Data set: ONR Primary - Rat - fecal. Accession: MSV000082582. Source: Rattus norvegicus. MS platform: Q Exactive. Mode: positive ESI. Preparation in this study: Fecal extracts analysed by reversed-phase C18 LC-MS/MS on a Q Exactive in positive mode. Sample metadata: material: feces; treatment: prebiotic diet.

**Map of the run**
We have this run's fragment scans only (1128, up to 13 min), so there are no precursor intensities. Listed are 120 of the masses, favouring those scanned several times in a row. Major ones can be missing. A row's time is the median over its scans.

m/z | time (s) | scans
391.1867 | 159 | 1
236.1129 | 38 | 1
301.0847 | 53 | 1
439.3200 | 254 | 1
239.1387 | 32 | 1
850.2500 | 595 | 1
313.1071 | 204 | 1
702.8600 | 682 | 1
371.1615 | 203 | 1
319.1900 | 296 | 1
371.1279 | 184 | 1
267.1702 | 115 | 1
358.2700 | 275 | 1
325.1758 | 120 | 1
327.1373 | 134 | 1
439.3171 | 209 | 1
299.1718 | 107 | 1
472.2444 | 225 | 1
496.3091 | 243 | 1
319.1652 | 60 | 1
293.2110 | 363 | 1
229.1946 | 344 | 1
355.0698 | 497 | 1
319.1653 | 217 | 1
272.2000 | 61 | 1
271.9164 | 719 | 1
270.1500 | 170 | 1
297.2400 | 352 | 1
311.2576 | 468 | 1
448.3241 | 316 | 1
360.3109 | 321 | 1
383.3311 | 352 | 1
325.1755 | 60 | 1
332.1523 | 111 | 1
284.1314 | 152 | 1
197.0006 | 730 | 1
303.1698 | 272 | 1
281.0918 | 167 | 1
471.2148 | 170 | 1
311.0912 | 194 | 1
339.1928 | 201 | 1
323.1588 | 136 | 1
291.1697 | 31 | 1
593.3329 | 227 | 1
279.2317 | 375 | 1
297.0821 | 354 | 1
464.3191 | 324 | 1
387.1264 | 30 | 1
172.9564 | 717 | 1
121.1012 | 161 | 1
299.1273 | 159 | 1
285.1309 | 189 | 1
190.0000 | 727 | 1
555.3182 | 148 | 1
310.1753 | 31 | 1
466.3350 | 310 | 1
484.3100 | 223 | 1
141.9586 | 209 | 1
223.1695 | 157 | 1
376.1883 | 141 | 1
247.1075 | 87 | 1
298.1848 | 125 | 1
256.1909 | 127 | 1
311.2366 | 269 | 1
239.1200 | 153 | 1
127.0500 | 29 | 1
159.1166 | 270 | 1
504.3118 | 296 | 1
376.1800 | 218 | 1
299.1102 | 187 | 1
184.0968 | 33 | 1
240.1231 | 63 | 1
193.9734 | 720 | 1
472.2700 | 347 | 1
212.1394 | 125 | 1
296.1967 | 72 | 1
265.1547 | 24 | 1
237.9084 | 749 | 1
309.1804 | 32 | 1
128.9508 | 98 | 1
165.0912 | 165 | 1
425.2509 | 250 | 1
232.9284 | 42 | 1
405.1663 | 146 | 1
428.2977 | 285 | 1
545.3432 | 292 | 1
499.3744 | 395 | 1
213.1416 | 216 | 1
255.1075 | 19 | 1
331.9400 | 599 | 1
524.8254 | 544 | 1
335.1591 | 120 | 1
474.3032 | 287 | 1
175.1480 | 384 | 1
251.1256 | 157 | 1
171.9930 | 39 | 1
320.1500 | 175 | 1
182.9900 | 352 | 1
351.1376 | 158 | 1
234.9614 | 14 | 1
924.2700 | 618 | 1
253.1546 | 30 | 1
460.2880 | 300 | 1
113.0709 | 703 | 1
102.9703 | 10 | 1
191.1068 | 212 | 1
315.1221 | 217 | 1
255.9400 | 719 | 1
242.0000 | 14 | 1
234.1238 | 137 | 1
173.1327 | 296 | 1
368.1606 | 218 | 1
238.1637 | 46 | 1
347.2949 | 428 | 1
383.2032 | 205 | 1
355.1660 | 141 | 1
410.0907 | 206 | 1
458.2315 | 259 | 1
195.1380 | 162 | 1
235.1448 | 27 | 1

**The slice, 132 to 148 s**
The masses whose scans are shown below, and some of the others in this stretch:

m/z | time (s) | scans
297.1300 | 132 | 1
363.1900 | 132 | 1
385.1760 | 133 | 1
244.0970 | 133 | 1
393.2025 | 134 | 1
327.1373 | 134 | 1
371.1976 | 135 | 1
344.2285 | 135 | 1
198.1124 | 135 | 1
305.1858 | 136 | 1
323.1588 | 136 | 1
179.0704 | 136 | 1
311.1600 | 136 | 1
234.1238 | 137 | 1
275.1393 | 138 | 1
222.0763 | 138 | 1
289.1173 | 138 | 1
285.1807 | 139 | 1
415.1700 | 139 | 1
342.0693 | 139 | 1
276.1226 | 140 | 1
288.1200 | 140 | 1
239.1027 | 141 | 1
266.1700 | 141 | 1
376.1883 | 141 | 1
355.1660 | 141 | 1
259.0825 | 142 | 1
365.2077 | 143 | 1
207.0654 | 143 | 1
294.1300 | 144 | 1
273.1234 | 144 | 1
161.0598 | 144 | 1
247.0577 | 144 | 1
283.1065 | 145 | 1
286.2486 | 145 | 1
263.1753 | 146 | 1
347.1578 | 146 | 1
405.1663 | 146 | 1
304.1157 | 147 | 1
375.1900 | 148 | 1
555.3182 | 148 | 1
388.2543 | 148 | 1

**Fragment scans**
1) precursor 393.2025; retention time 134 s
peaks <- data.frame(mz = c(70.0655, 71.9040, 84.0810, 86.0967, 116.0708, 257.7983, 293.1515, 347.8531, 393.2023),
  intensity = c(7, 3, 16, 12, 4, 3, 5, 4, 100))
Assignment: Low-mass fragments fit 116.0708 C5H10NO2+, 86.0967 C5H12N+, 84.0810 C5H10N+, 70.0655 C4H8N+. Often a marker: 86.0967 (leucine or isoleucine immonium), 84.0810 (lysine or pipecolate immonium), 70.0655 (proline immonium); isomers are possible. No formula scored well. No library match.

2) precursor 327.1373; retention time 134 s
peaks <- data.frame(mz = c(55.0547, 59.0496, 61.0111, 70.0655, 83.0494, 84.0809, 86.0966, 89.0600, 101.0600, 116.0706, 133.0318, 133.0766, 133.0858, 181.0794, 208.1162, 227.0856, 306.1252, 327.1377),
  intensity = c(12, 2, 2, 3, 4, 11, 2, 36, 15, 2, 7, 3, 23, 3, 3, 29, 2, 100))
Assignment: Formula candidates: C15H23N2O4S+ 0.84. The first would be C15H22N2O4S as [M+H]+. Assuming C15H23N2O4S+: assigned ions: 227.0856 C10H15N2O2S+, 208.1162 C12H18NS+, 181.0794 C9H13N2S+, 133.0766 C8H9N2+, 133.0318 C5H9O2S+, 116.0706 C5H10NO2+, 101.0600 C5H9O2+, 86.0966 C5H12N+, 84.0809 C5H10N+, 83.0494 C5H7O+, 70.0655 C4H8N+, 61.0111 C2H5S+, 59.0496 C3H7O+, 55.0547 C4H7+. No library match.

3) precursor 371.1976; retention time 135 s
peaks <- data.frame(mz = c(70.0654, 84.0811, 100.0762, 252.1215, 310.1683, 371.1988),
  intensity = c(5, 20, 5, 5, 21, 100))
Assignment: Low-mass fragments fit 100.0762 C5H10NO+, 84.0811 C5H10N+, 70.0654 C4H8N+. Often a marker: 84.0811 (lysine or pipecolate immonium), 70.0654 (proline immonium); isomers are possible. No formula scored well. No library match.

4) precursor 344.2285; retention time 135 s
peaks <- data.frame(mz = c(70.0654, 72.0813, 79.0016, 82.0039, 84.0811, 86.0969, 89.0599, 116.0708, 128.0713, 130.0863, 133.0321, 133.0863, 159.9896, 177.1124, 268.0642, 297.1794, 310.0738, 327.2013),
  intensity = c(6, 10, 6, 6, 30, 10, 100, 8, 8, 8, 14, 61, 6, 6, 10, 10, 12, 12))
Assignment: Best ion formula, uncertain: C14H34NO8+. Confidence 0.57.
Assigned peaks:
89.0599 C4H9O2+
133.0863 C6H13O3+
177.1124 C8H17O4+
327.2013 C14H31O8+ (loss of NH3)

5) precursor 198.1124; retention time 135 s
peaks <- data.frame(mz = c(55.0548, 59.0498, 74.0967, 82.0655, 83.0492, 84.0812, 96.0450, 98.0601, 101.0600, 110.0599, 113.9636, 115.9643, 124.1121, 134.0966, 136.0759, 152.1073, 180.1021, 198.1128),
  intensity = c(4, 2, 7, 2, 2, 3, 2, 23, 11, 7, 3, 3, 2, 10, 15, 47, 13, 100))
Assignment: Composition C10H16NO3+; not identified further. Confidence 1.00.
Assigned peaks:
55.0548 C4H7+
74.0967 C4H12N+
82.0655 C5H8N+
83.0492 C5H7O+
84.0812 C5H10N+
98.0601 C5H8NO+
101.0600 C5H9O2+ (loss of C5H7NO)
110.0599 C6H8NO+ (loss of C4H8O2)
124.1121 C8H14N+ (loss of C2H2O3)
134.0966 C9H12N+ (loss of CH2O2 + H2O)
136.0759 C8H10NO+ (loss of C2H6O2)
152.1073 C9H14NO+ (loss of CH2O2)
180.1021 C10H14NO2+ (loss of H2O)
198.1128 C10H16NO3+ precursor

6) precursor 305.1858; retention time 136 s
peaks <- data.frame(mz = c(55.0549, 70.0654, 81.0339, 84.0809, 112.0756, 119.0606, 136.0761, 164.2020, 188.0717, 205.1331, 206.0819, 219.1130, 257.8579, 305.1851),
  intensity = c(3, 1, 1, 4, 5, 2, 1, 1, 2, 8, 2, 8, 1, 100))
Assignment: Composition C17H25N2O3+; not identified further. Confidence 0.95.
Assigned peaks:
55.0549 C4H7+
70.0654 C4H8N+
81.0339 C5H5O+
84.0809 C5H10N+
112.0756 C6H10NO+
119.0606 C7H7N2+
136.0761 C8H10NO+
188.0717 C11H10NO2+
205.1331 C12H17N2O+
206.0819 C11H12NO3+ (loss of C6H13N)
219.1130 C12H15N2O2+ (loss of C5H10O)
305.1851 C17H25N2O3+ precursor

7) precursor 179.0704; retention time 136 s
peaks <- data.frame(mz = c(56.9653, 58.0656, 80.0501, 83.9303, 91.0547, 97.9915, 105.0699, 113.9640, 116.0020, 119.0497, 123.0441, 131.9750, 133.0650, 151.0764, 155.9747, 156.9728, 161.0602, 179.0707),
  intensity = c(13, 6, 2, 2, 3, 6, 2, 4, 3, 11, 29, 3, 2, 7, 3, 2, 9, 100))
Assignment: Likely formula C10H10O3 ([M+H]+, ion C10H11O3+). Confidence 0.75.
Possible structures for C10H10O3 [M+H]+ (probability):
5,6-dihydroxy-2-methyl-2,3-dihydroinden-1-one, CC1Cc2cc(O)c(O)cc2C1=O, p=0.09
Coniferyl aldehyde, COc1cc(C=CC=O)ccc1O, p=0.05
not listed, p=0.86
Assigned peaks:
91.0547 C7H7+ (loss of C3H4O3)
105.0699 C8H9+ (loss of C2H2O3)
119.0497 C8H7O+ (loss of C2H4O2)
123.0441 C7H7O2+ (loss of C3H4O)
133.0650 C9H9O+ (loss of CH2O2)
151.0764 C9H11O2+ (loss of CO)
161.0602 C10H9O2+ (loss of H2O)
179.0707 C10H11O3+ precursor

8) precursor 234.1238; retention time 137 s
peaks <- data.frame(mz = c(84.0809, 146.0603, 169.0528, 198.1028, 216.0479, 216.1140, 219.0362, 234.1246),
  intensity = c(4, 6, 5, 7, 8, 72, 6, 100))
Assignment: Best ion formula, uncertain: C12H16N3O2+. Confidence 0.62.
Assigned peaks:
84.0809 C5H10N+
146.0603 C9H8NO+ (loss of C3H8N2O)
198.1028 C12H12N3+ (loss of 2 H2O)
216.1140 C12H14N3O+ (loss of H2O)
234.1246 C12H16N3O2+ precursor

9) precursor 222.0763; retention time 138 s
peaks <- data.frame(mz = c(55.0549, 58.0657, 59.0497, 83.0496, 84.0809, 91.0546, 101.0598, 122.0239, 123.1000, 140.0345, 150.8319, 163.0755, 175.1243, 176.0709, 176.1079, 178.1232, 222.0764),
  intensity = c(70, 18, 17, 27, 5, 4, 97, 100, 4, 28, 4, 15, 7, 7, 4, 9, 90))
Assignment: Composition C11H12NO4+; not identified further. Another ion of the same compound would help confirm this. Confidence 0.90.
Assigned peaks:
55.0549 C4H7+
58.0657 C3H8N+
59.0497 C3H7O+
83.0496 C5H7O+
101.0598 C5H9O2+
122.0239 C6H4NO2+
140.0345 C6H6NO3+ (loss of C5H6O)
163.0755 C10H11O2+ (loss of CHNO2)
176.0709 C10H10NO2+ (loss of CH2O2)
222.0764 C11H12NO4+ precursor

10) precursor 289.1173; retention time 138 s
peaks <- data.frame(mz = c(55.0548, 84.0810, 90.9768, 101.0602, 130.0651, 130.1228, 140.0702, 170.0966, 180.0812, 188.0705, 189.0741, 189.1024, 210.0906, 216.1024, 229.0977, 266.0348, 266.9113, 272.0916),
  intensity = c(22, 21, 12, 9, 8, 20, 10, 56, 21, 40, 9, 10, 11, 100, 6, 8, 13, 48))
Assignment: Likely formula C15H16N2O4 ([M+H]+, ion C15H17N2O4+). Confidence 0.86.
Possible structures for C15H16N2O4 [M+H]+ (probability):
O=C(O)CCC1NC(C(=O)O)Cc2c1[nH]c1ccccc21, p=0.26
not listed, p=0.74
Assigned peaks:
55.0548 C4H7+
84.0810 C5H10N+
101.0602 C5H9O2+
130.0651 C9H8N+
140.0702 C7H10NO2+
170.0966 C12H12N+
180.0812 C13H10N+
188.0705 C11H10NO2+
189.1024 C11H13N2O+
216.1024 C13H14NO2+ (loss of C2H3NO2)
229.0977 C13H13N2O2+ (loss of C2H4O2)
272.0916 C15H14NO4+ (loss of NH3)

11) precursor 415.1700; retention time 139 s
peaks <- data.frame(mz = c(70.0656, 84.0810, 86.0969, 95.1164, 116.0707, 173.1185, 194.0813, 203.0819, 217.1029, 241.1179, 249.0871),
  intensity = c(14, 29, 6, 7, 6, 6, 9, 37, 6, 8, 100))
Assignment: Low-mass fragments fit 116.0707 C5H10NO2+, 86.0969 C5H12N+, 84.0810 C5H10N+, 70.0656 C4H8N+. Often a marker: 84.0810 (lysine or pipecolate immonium); isomers are possible. Formula candidates: C18H27N2O9+ 0.24. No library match.

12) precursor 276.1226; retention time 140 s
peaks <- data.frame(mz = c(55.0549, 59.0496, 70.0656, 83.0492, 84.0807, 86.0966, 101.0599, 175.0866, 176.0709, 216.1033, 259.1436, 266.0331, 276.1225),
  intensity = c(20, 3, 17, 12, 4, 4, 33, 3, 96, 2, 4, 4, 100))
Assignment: Composition C15H18NO4+; not identified further. Confidence 0.99.
Assigned peaks:
55.0549 C4H7+
70.0656 C4H8N+
83.0492 C5H7O+
84.0807 C5H10N+
101.0599 C5H9O2+
176.0709 C10H10NO2+
276.1225 C15H18NO4+ precursor

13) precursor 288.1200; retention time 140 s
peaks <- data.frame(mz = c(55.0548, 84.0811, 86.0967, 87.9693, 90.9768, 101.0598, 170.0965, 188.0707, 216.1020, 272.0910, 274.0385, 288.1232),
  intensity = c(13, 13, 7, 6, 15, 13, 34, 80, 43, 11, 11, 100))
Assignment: Low-mass fragments fit 101.0598 C5H9O2+, 86.0967 C5H12N+, 84.0811 C5H10N+, 55.0548 C4H7+. Often a marker: 84.0811 (lysine or pipecolate immonium); isomers are possible. No formula scored well. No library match.

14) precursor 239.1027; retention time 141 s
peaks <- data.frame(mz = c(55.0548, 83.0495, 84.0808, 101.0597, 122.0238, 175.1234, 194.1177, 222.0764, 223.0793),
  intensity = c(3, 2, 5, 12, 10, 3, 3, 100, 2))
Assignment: Composition C11H15N2O4+; not identified further. Confidence 0.97.
Assigned peaks:
84.0808 C5H10N+
101.0597 C5H9O2+
122.0238 C6H4NO2+
222.0764 C11H12NO4+ (loss of NH3)

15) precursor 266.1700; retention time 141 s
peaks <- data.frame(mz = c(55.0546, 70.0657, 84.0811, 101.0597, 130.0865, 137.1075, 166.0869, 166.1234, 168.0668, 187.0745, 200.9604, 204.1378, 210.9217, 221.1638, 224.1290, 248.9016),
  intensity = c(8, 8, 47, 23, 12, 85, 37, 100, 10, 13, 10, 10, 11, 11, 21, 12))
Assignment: Low-mass fragments fit 137.1075 C8H13N2+, 130.0865 C6H12NO2+, 101.0597 C5H9O2+, 84.0811 C5H10N+, 70.0657 C4H8N+, 55.0546 C4H7+. Often a marker: 84.0811 (lysine or pipecolate immonium); isomers are possible. No formula scored well. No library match.

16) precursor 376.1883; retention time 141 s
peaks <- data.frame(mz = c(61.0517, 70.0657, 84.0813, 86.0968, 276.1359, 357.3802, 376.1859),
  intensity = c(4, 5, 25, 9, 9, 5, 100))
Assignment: Low-mass fragments fit 86.0968 C5H12N+, 84.0813 C5H10N+, 70.0657 C4H8N+. Often a marker: 86.0968 (leucine or isoleucine immonium), 84.0813 (lysine or pipecolate immonium), 70.0657 (proline immonium); isomers are possible. Formula candidates: C17H31NO6P+ 0.09. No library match.

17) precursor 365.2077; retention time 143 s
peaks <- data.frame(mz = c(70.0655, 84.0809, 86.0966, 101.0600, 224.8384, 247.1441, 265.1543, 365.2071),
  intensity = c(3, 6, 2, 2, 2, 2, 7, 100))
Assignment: Low-mass fragments fit 101.0600 C5H9O2+, 86.0966 C5H12N+, 84.0809 C5H10N+, 70.0655 C4H8N+. Often a marker: 86.0966 (leucine or isoleucine immonium), 84.0809 (lysine or pipecolate immonium), 70.0655 (proline immonium); isomers are possible. Formula candidates: C19H29N2O5+ 0.30. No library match.

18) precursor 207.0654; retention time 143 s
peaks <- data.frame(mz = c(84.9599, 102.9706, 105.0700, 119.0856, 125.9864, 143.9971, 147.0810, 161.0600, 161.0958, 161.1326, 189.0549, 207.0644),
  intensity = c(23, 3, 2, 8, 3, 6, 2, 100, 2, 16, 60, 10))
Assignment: Likely formula C11H10O4 ([M+H]+, ion C11H11O4+). Confidence 0.86.
Assigned peaks:
119.0856 C9H11+ (loss of C2O4)
161.0600 C10H9O2+ (loss of CH2O2)
189.0549 C11H9O3+ (loss of H2O)
207.0644 C11H11O4+ precursor

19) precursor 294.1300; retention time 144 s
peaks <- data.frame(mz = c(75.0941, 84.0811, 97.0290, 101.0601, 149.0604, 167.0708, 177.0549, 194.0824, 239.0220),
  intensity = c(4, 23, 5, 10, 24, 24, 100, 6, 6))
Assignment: Low-mass fragments fit 101.0601 C5H9O2+, 84.0811 C5H10N+. Often a marker: 84.0811 (lysine or pipecolate immonium); isomers are possible. No formula scored well. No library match.

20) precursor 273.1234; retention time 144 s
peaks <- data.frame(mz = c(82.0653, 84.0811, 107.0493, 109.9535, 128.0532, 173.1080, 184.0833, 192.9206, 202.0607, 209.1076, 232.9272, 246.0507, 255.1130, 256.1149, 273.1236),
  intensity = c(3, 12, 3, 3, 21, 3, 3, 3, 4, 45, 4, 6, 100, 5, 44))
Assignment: Likely formula C15H16N2O3 ([M+H]+, ion C15H17N2O3+). Confidence 0.77. Class: Carboxylic acids and derivatives.
Assigned peaks:
84.0811 C5H10N+
209.1076 C14H13N2+ (loss of CH2O2 + H2O)
255.1130 C15H15N2O2+ (loss of H2O)
273.1236 C15H17N2O3+ precursor

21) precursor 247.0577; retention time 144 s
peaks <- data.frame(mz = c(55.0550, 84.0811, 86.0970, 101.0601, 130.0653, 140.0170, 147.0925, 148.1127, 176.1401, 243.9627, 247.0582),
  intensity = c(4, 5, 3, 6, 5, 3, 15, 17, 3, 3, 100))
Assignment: Low-mass fragments fit 101.0601 C5H9O2+, 86.0970 C5H12N+, 84.0811 C5H10N+, 55.0550 C4H7+. Often a marker: 84.0811 (lysine or pipecolate immonium); isomers are possible. No formula scored well. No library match.

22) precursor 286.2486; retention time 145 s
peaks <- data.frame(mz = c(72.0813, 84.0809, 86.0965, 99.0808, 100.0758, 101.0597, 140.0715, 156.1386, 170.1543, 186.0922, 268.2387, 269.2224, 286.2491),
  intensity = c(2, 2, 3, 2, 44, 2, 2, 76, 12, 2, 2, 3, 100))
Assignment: Likely formula C15H31N3O2 ([M+H]+, ion C15H32N3O2+). Confidence 0.91.
Possible structures for C15H31N3O2 [M+H]+ (probability):
CCCCCC(=O)NCCCCNCCCNC(C)=O (in silico), p=0.09
CC(=O)NCCCCNCCCNC(=O)C(C)C(C)C (in silico), p=0.04
CCCCCC(=O)NCCCNCCCCNC(C)=O (in silico), p=0.04
CC(=O)NCCCNCCCCNC(=O)C(C)C(C)C (in silico), p=0.03
not listed, p=0.80
Assigned peaks:
100.0758 C5H10NO+
156.1386 C9H18NO+
170.1543 C10H20NO+
286.2491 C15H32N3O2+ precursor

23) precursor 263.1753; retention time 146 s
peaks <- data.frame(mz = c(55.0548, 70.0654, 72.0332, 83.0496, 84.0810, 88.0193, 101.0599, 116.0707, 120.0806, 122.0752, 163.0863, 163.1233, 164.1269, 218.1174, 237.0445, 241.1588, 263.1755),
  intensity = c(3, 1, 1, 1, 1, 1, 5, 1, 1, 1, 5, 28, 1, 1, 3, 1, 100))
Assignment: Composition C15H23N2O2+; not identified further. Confidence 0.96.
Possible structures (probability):
CN1CCCC1c1ccc[n+](CCCCC(=O)O)c1 as [M]+ (in silico), p=0.10
5-hydroxy-1-(4-phenylpiperazin-1-yl)pentan-1-one, O=C(CCCCO)N1CCN(c2ccccc2)CC1 as [M+H]+, p=0.05
O=C(CCCCO)N1CCCCC1c1cccnc1 as [M+H]+ (in silico), p=0.03
not listed, p=0.82
Assigned peaks:
55.0548 C4H7+
70.0654 C4H8N+
83.0496 C5H7O+
101.0599 C5H9O2+
116.0707 C5H10NO2+
163.0863 C9H11N2O+
163.1233 C10H15N2+
263.1755 C15H23N2O2+ precursor

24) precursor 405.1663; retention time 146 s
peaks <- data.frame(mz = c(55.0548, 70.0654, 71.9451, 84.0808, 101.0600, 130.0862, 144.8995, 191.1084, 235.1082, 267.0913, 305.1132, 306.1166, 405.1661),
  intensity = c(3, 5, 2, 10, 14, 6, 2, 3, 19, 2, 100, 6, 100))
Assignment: Low-mass fragments fit 130.0862 C6H12NO2+, 101.0600 C5H9O2+, 84.0808 C5H10N+, 70.0654 C4H8N+. No formula scored well. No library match.

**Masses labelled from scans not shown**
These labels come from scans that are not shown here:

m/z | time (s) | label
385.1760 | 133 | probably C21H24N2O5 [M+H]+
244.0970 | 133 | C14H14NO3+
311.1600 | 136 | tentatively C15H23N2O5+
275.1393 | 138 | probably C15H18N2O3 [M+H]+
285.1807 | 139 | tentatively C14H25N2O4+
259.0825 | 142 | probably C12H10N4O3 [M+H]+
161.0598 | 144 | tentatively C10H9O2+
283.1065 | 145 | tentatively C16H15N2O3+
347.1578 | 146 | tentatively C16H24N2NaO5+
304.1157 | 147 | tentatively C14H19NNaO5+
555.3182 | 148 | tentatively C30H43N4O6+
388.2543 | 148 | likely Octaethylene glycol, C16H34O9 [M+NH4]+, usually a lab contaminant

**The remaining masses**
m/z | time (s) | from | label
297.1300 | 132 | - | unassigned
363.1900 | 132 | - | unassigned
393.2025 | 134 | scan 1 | unassigned
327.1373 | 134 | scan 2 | unassigned
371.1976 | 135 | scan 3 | unassigned
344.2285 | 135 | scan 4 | tentatively C14H34NO8+
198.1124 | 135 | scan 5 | C10H16NO3+
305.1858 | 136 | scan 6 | C17H25N2O3+
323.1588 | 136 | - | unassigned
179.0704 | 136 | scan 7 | probably C10H10O3 [M+H]+
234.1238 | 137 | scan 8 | tentatively C12H16N3O2+
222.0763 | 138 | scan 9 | probably C11H12NO4+
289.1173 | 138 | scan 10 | probably C15H16N2O4 [M+H]+
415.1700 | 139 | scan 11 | unassigned
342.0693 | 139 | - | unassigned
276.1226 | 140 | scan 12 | C15H18NO4+
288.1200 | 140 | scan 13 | unassigned
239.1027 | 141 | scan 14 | C11H15N2O4+
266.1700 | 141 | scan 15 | unassigned
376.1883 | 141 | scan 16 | unassigned
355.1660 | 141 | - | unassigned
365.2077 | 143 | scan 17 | unassigned
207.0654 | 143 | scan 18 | probably C11H10O4 [M+H]+
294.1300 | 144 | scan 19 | unassigned
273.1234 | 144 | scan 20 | probably C15H16N2O3 [M+H]+
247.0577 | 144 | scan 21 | unassigned
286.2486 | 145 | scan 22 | probably C15H31N3O2 [M+H]+
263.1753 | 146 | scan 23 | C15H23N2O2+
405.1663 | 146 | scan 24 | unassigned
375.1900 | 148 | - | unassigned